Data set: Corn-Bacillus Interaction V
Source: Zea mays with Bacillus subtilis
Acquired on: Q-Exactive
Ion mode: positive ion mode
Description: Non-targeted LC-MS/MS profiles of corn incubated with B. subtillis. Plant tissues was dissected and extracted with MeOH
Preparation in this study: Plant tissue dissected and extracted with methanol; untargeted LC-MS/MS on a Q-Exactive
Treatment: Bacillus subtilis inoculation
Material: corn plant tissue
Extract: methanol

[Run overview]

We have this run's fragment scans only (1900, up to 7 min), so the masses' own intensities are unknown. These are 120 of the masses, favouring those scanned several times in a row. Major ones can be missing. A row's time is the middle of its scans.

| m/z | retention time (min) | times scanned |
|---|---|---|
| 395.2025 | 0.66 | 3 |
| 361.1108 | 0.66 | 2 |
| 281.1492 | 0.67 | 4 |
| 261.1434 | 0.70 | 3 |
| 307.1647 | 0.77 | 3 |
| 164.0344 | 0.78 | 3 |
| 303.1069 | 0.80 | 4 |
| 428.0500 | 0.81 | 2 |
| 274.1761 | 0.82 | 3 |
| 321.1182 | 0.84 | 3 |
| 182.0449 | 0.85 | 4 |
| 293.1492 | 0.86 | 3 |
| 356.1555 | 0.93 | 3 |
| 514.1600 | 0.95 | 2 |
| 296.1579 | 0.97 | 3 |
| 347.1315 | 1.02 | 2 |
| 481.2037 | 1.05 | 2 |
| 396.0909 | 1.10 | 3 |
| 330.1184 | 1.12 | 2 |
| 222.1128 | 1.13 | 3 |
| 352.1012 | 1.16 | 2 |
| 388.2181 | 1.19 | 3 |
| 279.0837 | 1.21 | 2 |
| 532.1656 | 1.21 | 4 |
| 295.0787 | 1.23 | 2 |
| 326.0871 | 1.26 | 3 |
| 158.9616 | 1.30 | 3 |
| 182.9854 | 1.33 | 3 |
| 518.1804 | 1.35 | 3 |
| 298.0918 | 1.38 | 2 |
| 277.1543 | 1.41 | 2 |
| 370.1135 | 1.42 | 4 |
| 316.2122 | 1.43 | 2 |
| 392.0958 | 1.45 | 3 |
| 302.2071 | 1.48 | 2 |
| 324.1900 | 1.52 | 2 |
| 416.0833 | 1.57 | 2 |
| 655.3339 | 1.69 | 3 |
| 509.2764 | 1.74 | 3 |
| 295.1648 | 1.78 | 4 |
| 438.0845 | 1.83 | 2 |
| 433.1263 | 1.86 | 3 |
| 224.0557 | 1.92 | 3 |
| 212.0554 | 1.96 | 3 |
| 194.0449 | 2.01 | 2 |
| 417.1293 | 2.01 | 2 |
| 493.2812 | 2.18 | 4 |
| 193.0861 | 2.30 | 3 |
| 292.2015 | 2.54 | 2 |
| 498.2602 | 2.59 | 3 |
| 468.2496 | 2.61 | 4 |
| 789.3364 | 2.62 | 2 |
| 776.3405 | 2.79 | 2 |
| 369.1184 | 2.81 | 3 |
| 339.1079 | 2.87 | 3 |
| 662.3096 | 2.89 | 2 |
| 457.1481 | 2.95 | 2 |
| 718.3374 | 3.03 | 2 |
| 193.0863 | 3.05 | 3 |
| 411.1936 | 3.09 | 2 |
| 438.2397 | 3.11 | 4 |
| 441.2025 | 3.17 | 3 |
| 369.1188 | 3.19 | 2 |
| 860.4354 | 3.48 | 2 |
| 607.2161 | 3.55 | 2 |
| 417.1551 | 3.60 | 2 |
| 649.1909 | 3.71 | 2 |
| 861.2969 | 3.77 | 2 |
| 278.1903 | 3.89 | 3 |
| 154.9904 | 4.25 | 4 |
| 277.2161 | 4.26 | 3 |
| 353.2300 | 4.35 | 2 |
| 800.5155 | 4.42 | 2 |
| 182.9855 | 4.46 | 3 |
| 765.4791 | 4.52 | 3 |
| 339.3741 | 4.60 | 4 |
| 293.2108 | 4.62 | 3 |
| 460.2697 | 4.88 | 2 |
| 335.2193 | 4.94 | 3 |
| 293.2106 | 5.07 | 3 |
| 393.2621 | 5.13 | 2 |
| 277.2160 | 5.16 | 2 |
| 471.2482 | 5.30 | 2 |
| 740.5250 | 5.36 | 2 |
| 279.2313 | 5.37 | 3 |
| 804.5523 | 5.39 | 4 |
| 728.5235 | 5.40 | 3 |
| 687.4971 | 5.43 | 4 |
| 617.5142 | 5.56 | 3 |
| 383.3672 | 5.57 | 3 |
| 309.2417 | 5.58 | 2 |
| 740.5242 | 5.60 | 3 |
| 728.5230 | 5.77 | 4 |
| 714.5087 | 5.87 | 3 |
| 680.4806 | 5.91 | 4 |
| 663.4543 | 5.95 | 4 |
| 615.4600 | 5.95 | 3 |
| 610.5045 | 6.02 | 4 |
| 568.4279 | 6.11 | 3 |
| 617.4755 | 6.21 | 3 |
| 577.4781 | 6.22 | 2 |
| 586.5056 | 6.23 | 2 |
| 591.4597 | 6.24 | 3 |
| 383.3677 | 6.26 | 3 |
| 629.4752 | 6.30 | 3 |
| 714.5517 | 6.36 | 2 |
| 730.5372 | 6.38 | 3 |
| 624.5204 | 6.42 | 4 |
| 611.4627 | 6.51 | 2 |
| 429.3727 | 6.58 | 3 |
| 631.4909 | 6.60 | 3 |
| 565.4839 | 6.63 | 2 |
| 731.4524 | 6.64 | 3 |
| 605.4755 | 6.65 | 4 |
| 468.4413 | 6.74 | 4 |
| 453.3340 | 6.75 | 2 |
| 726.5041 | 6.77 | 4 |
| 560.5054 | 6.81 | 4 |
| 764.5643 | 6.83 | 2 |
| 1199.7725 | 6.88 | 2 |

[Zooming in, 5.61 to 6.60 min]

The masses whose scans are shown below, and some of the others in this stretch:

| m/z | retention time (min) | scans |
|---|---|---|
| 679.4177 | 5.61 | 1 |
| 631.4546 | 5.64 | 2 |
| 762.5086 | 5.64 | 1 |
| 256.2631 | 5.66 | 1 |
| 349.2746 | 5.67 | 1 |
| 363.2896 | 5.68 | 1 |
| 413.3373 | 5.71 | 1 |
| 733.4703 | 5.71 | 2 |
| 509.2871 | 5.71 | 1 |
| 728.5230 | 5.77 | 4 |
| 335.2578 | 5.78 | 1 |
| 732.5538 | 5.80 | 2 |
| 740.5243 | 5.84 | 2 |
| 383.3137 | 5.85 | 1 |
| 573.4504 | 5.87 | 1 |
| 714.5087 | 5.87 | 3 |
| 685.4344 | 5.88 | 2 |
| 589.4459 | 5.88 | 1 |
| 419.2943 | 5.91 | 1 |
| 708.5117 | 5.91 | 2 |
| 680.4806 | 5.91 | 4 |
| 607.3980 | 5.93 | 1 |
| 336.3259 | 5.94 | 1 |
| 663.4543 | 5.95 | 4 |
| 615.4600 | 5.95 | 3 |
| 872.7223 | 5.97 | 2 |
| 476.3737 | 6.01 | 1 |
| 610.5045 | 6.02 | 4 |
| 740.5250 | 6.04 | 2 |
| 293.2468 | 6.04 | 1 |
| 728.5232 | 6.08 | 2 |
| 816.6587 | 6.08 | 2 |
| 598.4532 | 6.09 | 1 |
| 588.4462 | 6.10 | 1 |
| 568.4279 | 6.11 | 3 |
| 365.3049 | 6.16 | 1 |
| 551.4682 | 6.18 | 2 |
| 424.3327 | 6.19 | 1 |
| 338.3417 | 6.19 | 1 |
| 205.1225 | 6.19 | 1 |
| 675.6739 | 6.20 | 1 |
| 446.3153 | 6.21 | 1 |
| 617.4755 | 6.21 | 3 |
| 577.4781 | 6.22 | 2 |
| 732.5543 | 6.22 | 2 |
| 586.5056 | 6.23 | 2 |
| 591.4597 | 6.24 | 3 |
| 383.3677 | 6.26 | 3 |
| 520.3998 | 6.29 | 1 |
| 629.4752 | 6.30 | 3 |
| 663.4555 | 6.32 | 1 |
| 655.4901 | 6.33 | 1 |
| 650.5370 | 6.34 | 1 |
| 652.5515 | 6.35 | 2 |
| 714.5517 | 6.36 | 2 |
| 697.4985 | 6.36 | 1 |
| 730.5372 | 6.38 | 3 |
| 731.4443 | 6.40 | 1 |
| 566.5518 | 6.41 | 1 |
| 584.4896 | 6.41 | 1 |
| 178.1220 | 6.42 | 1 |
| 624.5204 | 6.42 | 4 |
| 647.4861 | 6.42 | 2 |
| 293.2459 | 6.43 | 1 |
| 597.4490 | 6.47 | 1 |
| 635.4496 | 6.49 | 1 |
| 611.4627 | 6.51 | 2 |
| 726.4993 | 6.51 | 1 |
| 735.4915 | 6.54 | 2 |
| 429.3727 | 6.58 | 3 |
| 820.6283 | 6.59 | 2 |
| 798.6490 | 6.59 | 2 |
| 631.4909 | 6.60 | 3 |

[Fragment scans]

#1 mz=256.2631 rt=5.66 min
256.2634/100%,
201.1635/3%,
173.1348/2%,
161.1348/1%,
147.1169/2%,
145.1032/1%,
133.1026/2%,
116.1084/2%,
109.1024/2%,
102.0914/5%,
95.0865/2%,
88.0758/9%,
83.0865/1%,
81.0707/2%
Ion C16H34NO+, likely [M+H]+ of C16H33NO; structure open. Estimated probability 0.90.
Fragment ions: 81.0707 = C6H9+; 83.0865 = C6H11+; 88.0758 = C4H10NO+; 95.0865 = C7H11+; 102.0914 = C5H12NO+; 256.2634 = C16H34NO+ precursor

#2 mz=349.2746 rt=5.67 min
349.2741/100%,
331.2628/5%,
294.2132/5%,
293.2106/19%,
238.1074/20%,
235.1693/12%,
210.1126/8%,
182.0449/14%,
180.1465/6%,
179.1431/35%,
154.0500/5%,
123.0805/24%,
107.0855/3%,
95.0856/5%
Composition C22H37O3+; not identified further. Estimated probability 0.92.
Fragment ions: 95.0856 = C7H11+; 107.0855 = C8H11+; 123.0805 = C8H11O+; 179.1431 = C12H19O+; 235.1693 = C15H23O2+; 293.2106 = C18H29O3+; 331.2628 = C22H35O2+; 349.2741 = C22H37O3+ precursor

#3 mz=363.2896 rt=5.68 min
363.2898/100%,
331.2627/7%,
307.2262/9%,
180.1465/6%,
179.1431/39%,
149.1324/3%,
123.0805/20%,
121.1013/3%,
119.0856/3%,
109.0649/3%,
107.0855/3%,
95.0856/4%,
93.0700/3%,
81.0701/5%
Composition C23H39O3+; not identified further. Estimated probability 0.96. Class: Fatty Acyls.
Fragment ions: 81.0701 = C6H9+; 93.0700 = C7H9+; 95.0856 = C7H11+; 107.0855 = C8H11+; 109.0649 = C7H9O+; 119.0856 = C9H11+; 121.1013 = C9H13+; 123.0805 = C8H11O+; 149.1324 = C11H17+; 179.1431 = C12H19O+; 307.2262 = C19H31O3+; 331.2627 = C22H35O2+; 363.2898 = C23H39O3+ precursor

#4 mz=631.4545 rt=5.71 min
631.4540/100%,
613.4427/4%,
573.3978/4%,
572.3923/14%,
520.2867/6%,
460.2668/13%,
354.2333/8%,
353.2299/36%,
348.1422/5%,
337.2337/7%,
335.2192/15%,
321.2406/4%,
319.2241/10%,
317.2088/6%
Ion C36H64NaO7+, likely [M+Na]+ of C36H64O7; structure open. This scan alone may not settle the call. Estimated probability 0.88.
Fragment ions: 317.2088 = C18H30NaO3+; 319.2241 = C18H32NaO3+; 321.2406 = C18H34NaO3+; 335.2192 = C18H32NaO4+; 337.2337 = C18H34NaO4+; 353.2299 = C18H34NaO5+; 613.4427 = C36H62NaO6+; 631.4540 = C36H64NaO7+ precursor

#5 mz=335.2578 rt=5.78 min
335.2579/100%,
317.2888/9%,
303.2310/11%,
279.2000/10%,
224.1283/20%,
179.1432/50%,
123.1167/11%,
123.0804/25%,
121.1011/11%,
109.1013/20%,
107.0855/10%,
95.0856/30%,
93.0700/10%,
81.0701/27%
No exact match. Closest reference: FA 18:3 ([M+H]+ 279.2319), shifted by +56.0262 (+C3H4O). So [M+H]+ of C21H34O3. The link is tentative.
Fragment ions: 81.0701 = C6H9+; 93.0700 = C7H9+; 95.0856 = C7H11+; 107.0855 = C8H11+; 109.1013 = C8H13+; 121.1011 = C9H13+; 123.0804 = C8H11O+; 123.1167 = C9H15+; 179.1432 = C12H19O+; 335.2579 = C21H35O3+ precursor

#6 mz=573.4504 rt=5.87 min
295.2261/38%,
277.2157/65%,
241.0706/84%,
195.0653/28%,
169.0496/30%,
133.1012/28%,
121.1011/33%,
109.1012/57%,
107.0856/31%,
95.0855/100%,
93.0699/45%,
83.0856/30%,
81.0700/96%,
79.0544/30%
Composition C36H61O5+; not identified further. Estimated probability 0.96.
Fragment ions: 79.0544 = C6H7+; 81.0700 = C6H9+; 83.0856 = C6H11+; 93.0699 = C7H9+; 95.0855 = C7H11+; 107.0856 = C8H11+; 109.1012 = C8H13+; 121.1011 = C9H13+; 133.1012 = C10H13+; 169.0496 = C8H9O4+; 195.0653 = C10H11O4+; 277.2157 = C18H29O2+; 295.2261 = C18H31O3+

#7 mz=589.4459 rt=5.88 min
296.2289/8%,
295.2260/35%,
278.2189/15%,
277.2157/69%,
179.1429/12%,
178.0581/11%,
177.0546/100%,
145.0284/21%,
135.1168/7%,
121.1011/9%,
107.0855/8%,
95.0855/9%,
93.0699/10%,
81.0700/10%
Composition C36H61O6+; not identified further. Estimated probability 0.97.
Fragment ions: 81.0700 = C6H9+; 93.0699 = C7H9+; 95.0855 = C7H11+; 107.0855 = C8H11+; 121.1011 = C9H13+; 135.1168 = C10H15+; 145.0284 = C9H5O2+; 177.0546 = C10H9O3+; 179.1429 = C12H19O+; 277.2157 = C18H29O2+; 295.2260 = C18H31O3+

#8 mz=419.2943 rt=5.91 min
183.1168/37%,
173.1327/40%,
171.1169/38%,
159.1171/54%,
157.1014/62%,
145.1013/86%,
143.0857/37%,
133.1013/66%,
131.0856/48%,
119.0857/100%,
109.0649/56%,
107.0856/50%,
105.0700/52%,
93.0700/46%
Best ion formula, uncertain: C29H39O2+. Estimated probability 0.64.
Fragment ions: 93.0700 = C7H9+; 105.0700 = C8H9+; 107.0856 = C8H11+; 109.0649 = C7H9O+; 119.0857 = C9H11+; 131.0856 = C10H11+; 133.1013 = C10H13+; 143.0857 = C11H11+; 145.1013 = C11H13+; 157.1014 = C12H13+; 159.1171 = C12H15+; 171.1169 = C13H15+; 173.1327 = C13H17+; 183.1168 = C14H15+

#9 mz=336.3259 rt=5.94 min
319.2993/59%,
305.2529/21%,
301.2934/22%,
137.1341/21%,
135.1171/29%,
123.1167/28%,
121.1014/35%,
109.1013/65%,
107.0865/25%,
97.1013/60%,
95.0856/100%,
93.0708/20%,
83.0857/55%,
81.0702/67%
Composition C22H42NO+; not identified further. Estimated probability 0.99.
Fragment ions: 81.0702 = C6H9+; 83.0857 = C6H11+; 93.0708 = C7H9+; 95.0856 = C7H11+; 97.1013 = C7H13+; 107.0865 = C8H11+; 109.1013 = C8H13+; 121.1014 = C9H13+; 123.1167 = C9H15+; 135.1171 = C10H15+; 319.2993 = C22H39O+

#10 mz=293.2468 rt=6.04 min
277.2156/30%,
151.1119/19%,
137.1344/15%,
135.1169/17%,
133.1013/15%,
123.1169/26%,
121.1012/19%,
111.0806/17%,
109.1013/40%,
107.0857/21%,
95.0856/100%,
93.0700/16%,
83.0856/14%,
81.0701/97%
Composition C19H33O2+; not identified further. Estimated probability 1.00. Class: Fatty Acyls.
Fragment ions: 81.0701 = C6H9+; 83.0856 = C6H11+; 93.0700 = C7H9+; 95.0856 = C7H11+; 107.0857 = C8H11+; 109.1013 = C8H13+; 111.0806 = C7H11O+; 121.1012 = C9H13+; 123.1169 = C9H15+; 133.1013 = C10H13+; 135.1169 = C10H15+; 151.1119 = C10H15O+; 277.2156 = C18H29O2+

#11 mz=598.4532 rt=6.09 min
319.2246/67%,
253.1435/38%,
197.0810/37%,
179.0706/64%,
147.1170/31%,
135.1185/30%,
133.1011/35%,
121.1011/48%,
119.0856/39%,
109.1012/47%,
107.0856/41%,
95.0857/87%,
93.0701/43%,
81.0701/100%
Best ion formula, uncertain: C36H62NaO5+. The selected precursor is its M+1 isotope peak. Estimated probability 0.69.

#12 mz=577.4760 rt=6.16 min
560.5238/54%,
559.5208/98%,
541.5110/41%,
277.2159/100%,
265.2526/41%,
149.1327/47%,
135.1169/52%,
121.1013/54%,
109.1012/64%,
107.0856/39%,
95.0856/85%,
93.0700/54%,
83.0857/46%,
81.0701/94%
By mass alone: 149.1327 C11H17+, 135.1169 C10H15+, 121.1013 C9H13+, 109.1012 C8H13+, 107.0856 C8H11+, 95.0856 C7H11+, 93.0700 C7H9+, 83.0857 C6H11+, 81.0701 C6H9+. Formula: undetermined. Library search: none.

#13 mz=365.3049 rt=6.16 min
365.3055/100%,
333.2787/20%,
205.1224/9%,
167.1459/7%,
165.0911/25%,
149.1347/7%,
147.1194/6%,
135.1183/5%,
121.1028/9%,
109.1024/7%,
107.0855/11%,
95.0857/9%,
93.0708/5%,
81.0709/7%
Composition C23H41O3+; not identified further. Estimated probability 0.99.
Fragment ions: 81.0709 = C6H9+; 93.0708 = C7H9+; 95.0857 = C7H11+; 107.0855 = C8H11+; 165.0911 = C10H13O2+; 333.2787 = C22H37O2+; 365.3055 = C23H41O3+ precursor
Ranked candidates for C23H40O3 [M+H]+: COCC12CCC(C)(O)CC1CCC1C3CCC(C(C)O)C3(C)CCC12, p=14%; COCC1(O)CCC2(C)C(CCC3C2CCC2(C)C(C(C)O)CCC32)C1, p=4%; something else, p=82%

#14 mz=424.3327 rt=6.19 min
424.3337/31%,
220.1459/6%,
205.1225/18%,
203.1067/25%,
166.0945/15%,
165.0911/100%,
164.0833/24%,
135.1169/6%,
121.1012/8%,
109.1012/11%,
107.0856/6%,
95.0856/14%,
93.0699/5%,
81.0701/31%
The ion is best explained as C29H44O2+.
Fragment ions: 81.0701 = C6H9+; 93.0699 = C7H9+; 95.0856 = C7H11+; 107.0856 = C8H11+; 109.1012 = C8H13+; 121.1012 = C9H13+; 135.1169 = C10H15+; 164.0833 = C10H12O2+•; 165.0911 = C10H13O2+; 203.1067 = C13H15O2+; 205.1225 = C13H17O2+; 424.3337 = C29H44O2+ precursor

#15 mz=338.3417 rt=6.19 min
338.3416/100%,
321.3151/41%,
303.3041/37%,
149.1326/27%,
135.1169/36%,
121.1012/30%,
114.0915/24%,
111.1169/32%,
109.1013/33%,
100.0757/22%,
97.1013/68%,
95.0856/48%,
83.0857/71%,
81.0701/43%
Composition C22H44NO+; not identified further. Estimated probability 1.00. Class: Fatty Acyls. Possibly formed in the source.
Fragment ions: 81.0701 = C6H9+; 83.0857 = C6H11+; 95.0856 = C7H11+; 97.1013 = C7H13+; 100.0757 = C5H10NO+; 109.1013 = C8H13+; 111.1169 = C8H15+; 114.0915 = C6H12NO+; 121.1012 = C9H13+; 135.1169 = C10H15+; 149.1326 = C11H17+; 303.3041 = C22H39+; 321.3151 = C22H41O+; 338.3416 = C22H44NO+ precursor

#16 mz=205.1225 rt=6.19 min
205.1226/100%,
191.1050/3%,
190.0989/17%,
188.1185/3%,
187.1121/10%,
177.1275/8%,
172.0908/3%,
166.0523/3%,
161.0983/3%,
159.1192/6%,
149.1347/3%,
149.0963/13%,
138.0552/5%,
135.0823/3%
Composition C13H17O2+; not identified further. Estimated probability 0.98.
Fragment ions: 149.0963 = C10H13O+; 177.1275 = C12H17O+; 187.1121 = C13H15O+; 190.0989 = C12H14O2+•; 205.1226 = C13H17O2+ precursor
Ranked candidates for C13H16O2 [M+H]+: 2,5,7,8-tetramethyl-2H-chromen-6-ol, Cc1c(C)c2c(c(C)c1O)C=CC(C)O2, p=19%; something else, p=81%

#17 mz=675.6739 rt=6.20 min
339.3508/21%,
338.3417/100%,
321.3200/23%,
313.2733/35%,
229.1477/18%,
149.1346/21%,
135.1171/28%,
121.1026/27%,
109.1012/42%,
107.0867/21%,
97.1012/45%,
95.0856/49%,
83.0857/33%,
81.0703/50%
Composition C44H87N2O2+; not identified further. Estimated probability 0.99. Class: Fatty Acyls.
Fragment ions: 81.0703 = C6H9+; 83.0857 = C6H11+; 95.0856 = C7H11+; 97.1012 = C7H13+; 109.1012 = C8H13+; 135.1171 = C10H15+; 338.3417 = C22H44NO+

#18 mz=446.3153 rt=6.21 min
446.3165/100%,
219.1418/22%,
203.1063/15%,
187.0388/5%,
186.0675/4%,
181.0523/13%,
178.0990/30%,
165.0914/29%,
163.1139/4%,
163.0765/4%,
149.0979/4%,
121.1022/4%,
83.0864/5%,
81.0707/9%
By mass alone: 121.1022 C9H13+, 83.0864 C6H11+, 81.0707 C6H9+. Formula: undetermined. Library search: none.

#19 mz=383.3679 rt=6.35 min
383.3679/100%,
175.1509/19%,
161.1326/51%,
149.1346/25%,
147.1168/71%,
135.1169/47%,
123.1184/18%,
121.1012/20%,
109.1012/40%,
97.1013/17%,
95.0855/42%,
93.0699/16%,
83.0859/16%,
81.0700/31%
Composition C28H47+; not identified further. Estimated probability 1.00.
Fragment ions: 81.0700 = C6H9+; 83.0859 = C6H11+; 93.0699 = C7H9+; 95.0855 = C7H11+; 97.1013 = C7H13+; 109.1012 = C8H13+; 121.1012 = C9H13+; 135.1169 = C10H15+; 147.1168 = C11H15+; 161.1326 = C12H17+; 383.3679 = C28H47+ precursor
Ranked candidates: Campesterol, CC(C)C(C)CCC(C)C1CCC2C3CC=C4CC(O)CCC4(C)C3CCC12C as [M+H-H2O]+, p=26%; 6alpha-hydroxycampestanol, CC(C)C(C)CCC(C)C1CCC2C3CC(O)C4CC(O)CCC4(C)C3CCC12C as [M+H-2H2O]+, p=4%; something else, p=70%

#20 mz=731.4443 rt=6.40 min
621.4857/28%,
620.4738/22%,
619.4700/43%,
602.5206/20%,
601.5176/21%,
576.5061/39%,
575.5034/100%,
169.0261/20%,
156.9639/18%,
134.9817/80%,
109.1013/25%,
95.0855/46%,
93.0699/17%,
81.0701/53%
By mass alone: 109.1013 C8H13+, 95.0855 C7H11+, 93.0699 C7H9+, 81.0701 C6H9+. Formula: undetermined. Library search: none.

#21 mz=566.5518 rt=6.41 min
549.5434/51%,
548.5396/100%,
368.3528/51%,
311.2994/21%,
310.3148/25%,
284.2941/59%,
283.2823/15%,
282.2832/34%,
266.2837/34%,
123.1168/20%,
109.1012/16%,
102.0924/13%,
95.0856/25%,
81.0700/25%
Tentatively the lipid Cer 36:1;O2 (C36H71NO3, [M+H]+). Estimated probability 0.54.
Fragment ions: 81.0700 = C6H9+; 95.0856 = C7H11+; 109.1012 = C8H13+; 123.1168 = C9H15+; 266.2837 = C18H36N+; 284.2941 = C18H38NO+; 368.3528 = C23H46NO2+; 548.5396 = C36H70NO2+

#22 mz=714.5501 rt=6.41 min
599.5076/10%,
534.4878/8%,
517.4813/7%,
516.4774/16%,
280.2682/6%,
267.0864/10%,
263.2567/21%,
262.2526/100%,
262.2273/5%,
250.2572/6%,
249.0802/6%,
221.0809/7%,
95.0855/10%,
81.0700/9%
Tentatively the lipid HexCer 34:2;O3 (C40H75NO9, [M+H]+). Estimated probability 0.58.
Fragment ions: 81.0700 = C6H9+; 95.0855 = C7H11+; 221.0809 = C12H13O4+; 262.2526 = C18H32N+; 267.0864 = C13H15O6+; 516.4774 = C34H62NO2+; 534.4878 = C34H64NO3+

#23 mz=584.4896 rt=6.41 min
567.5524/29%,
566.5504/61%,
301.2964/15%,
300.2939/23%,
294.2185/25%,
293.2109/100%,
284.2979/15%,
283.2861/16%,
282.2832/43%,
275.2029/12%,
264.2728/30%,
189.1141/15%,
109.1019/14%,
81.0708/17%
Best ion formula, uncertain: C34H66NO6+.

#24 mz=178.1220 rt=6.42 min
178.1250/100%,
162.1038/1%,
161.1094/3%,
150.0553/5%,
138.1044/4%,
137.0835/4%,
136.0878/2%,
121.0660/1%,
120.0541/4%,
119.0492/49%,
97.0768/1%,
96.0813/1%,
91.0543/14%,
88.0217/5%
Neutral losses: C3H9N to 119.0492. By mass alone: 91.0543 C7H7+. Formula candidates: C11H16NO+ 0.49. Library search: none.

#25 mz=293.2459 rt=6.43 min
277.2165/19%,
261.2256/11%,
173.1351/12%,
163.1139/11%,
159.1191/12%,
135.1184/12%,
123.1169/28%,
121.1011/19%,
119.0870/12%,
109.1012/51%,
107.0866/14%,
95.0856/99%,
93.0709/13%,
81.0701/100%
Tentatively the lipid FA 18:3 methyl ester (C19H32O2, [M+H]+). Estimated probability 0.53.
Fragment ions: 81.0701 = C6H9+; 93.0709 = C7H9+; 95.0856 = C7H11+; 107.0866 = C8H11+; 109.1012 = C8H13+; 121.1011 = C9H13+; 123.1169 = C9H15+; 277.2165 = C18H29O2+

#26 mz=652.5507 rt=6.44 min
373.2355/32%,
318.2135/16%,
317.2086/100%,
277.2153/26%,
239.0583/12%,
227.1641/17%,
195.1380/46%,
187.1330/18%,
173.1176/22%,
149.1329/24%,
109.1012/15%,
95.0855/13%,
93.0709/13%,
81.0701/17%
Best ion formula, uncertain: C39H74NO6+. This scan alone may not settle the call. Estimated probability 0.75.
Fragment ions: 81.0701 = C6H9+; 93.0709 = C7H9+; 95.0855 = C7H11+; 109.1012 = C8H13+; 149.1329 = C11H17+; 173.1176 = C9H17O3+; 187.1330 = C10H19O3+; 195.1380 = C12H19O2+; 227.1641 = C13H23O3+; 277.2153 = C18H29O2+

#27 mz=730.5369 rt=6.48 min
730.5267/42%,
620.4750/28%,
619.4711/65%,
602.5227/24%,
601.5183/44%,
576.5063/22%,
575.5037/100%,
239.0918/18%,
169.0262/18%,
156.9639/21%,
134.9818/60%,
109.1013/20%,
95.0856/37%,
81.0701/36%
Composition C40H77NO8P+; not identified further. This scan alone may not settle the call. Estimated probability 0.91.
Fragment ions: 81.0701 = C6H9+; 95.0856 = C7H11+; 109.1013 = C8H13+; 169.0262 = C4H10O5P+; 239.0918 = C12H15O5+; 575.5037 = C37H67O4+; 601.5183 = C39H69O4+; 619.4711 = C34H68O7P+

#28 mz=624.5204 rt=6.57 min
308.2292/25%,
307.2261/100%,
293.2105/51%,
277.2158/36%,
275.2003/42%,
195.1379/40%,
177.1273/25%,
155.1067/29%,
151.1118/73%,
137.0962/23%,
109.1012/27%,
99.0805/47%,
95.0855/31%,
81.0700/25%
Best ion formula, uncertain: C37H70NO6+. Estimated probability 0.67.
Fragment ions: 81.0700 = C6H9+; 95.0855 = C7H11+; 99.0805 = C6H11O+; 109.1012 = C8H13+; 137.0962 = C9H13O+; 151.1118 = C10H15O+; 155.1067 = C9H15O2+; 177.1273 = C12H17O+; 195.1379 = C12H19O2+; 275.2003 = C18H27O2+; 277.2158 = C18H29O2+; 293.2105 = C18H29O3+; 307.2261 = C19H31O3+
Ranked candidates for C37H66O6 [M+NH4]+: CCCCCCCCC=CCCCCCCCC(=O)OC(C=CC(O)CCCCC)C(=O)CCCCCCCC(=O)OC (in silico), p=10%; something else, p=90%

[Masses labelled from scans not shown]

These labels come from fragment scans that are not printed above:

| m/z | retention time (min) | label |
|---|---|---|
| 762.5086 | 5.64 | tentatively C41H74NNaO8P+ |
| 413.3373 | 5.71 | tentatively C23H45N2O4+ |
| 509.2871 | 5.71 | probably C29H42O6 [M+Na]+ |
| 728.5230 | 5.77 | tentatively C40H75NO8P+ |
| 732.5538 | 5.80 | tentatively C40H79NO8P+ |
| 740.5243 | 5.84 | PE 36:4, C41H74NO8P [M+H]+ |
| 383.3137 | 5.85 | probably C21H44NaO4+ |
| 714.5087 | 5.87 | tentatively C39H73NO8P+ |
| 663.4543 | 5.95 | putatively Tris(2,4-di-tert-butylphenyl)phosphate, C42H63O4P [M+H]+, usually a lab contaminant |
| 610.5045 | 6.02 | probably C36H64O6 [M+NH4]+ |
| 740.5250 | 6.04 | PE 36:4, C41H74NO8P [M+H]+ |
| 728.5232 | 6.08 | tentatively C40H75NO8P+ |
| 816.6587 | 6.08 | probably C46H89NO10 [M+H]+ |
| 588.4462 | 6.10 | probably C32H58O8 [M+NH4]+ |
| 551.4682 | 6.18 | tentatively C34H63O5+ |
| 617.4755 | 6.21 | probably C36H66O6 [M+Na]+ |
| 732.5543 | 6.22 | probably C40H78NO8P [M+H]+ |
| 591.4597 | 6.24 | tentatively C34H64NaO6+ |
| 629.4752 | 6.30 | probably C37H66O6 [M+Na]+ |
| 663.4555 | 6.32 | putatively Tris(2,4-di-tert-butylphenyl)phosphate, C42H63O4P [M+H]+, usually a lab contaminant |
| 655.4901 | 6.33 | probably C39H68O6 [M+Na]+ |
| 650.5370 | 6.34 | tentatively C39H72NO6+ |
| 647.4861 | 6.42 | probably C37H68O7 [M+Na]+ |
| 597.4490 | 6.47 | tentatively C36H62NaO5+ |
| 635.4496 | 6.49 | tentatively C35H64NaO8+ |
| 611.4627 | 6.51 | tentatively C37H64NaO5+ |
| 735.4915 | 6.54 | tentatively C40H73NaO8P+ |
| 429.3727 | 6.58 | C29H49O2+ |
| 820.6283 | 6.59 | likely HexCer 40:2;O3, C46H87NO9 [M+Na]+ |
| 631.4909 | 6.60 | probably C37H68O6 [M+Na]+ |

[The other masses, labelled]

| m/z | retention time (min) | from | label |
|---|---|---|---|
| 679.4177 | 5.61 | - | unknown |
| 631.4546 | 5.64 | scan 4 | probably C36H64O7 [M+Na]+ |
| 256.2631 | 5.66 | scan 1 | probably C16H33NO [M+H]+ |
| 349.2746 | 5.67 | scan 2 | C22H37O3+ |
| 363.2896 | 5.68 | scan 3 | C23H39O3+ |
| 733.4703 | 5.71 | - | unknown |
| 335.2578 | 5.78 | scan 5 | probably C21H34O3 [M+H]+ |
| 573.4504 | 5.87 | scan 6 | C36H61O5+ |
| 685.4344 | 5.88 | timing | probably [M+Na]+ of the molecule that gives 663.4543 (putatively Tris(2,4-di-tert-butylphenyl)phosphate), usually a lab contaminant |
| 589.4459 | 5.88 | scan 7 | C36H61O6+ |
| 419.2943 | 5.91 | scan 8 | tentatively C29H39O2+ |
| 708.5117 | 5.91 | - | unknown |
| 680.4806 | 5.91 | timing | probably [M+NH4]+ of the molecule that gives 663.4543 (putatively Tris(2,4-di-tert-butylphenyl)phosphate), usually a lab contaminant |
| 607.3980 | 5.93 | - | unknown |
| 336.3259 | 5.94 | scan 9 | C22H42NO+ |
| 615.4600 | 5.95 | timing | probably [M+Na]+ of the molecule that gives 610.5045 (C36H64O6) |
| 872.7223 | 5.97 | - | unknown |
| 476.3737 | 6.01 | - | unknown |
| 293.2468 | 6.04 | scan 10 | C19H33O2+ |
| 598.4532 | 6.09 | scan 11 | perhaps an isotope peak of C36H62NaO5+ |
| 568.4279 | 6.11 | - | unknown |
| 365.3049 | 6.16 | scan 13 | C23H41O3+ |
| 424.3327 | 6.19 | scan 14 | C29H44O2+ |
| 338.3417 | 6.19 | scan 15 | C22H44NO+ |
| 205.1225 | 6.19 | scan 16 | C13H17O2+ |
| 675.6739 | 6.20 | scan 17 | C44H87N2O2+ |
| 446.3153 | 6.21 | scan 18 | unknown |
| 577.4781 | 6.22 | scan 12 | unknown |
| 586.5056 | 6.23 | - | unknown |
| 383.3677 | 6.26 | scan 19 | C28H47+ |
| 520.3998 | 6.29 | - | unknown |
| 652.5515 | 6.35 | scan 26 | tentatively C39H74NO6+ |
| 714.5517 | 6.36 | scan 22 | tentatively HexCer 34:2;O3, C40H75NO9 [M+H]+ |
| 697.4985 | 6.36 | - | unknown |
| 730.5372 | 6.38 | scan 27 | probably C40H77NO8P+ |
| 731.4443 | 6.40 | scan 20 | unknown |
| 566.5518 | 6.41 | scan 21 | tentatively Cer 36:1;O2, C36H71NO3 [M+H]+ |
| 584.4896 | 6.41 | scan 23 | tentatively C34H66NO6+ |
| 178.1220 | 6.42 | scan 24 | unknown |
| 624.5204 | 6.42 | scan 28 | tentatively C37H70NO6+ |
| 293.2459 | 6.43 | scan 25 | tentatively FA 18:3 methyl ester, C19H32O2 [M+H]+ |
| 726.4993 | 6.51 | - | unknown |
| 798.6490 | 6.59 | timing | probably [M+H]+ of the molecule that gives 820.6283 (likely HexCer 40:2;O3) |

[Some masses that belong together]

- At 5.95 min, 3 masses probably come from one molecule, putatively Tris(2,4-di-tert-butylphenyl)phosphate (C42H63O4P), usually a lab contaminant: 663.4543 [M+H]+, 685.4344 [M+Na]+ and 680.4806 [M+NH4]+.
- At 6.02 min, 2 masses probably come from one molecule, C36H64O6: 610.5045 [M+NH4]+ and 615.4600 [M+Na]+.
- At 6.59 min, 2 masses probably come from one molecule, likely HexCer 40:2;O3 (C46H87NO9): 820.6283 [M+Na]+ and 798.6490 [M+H]+.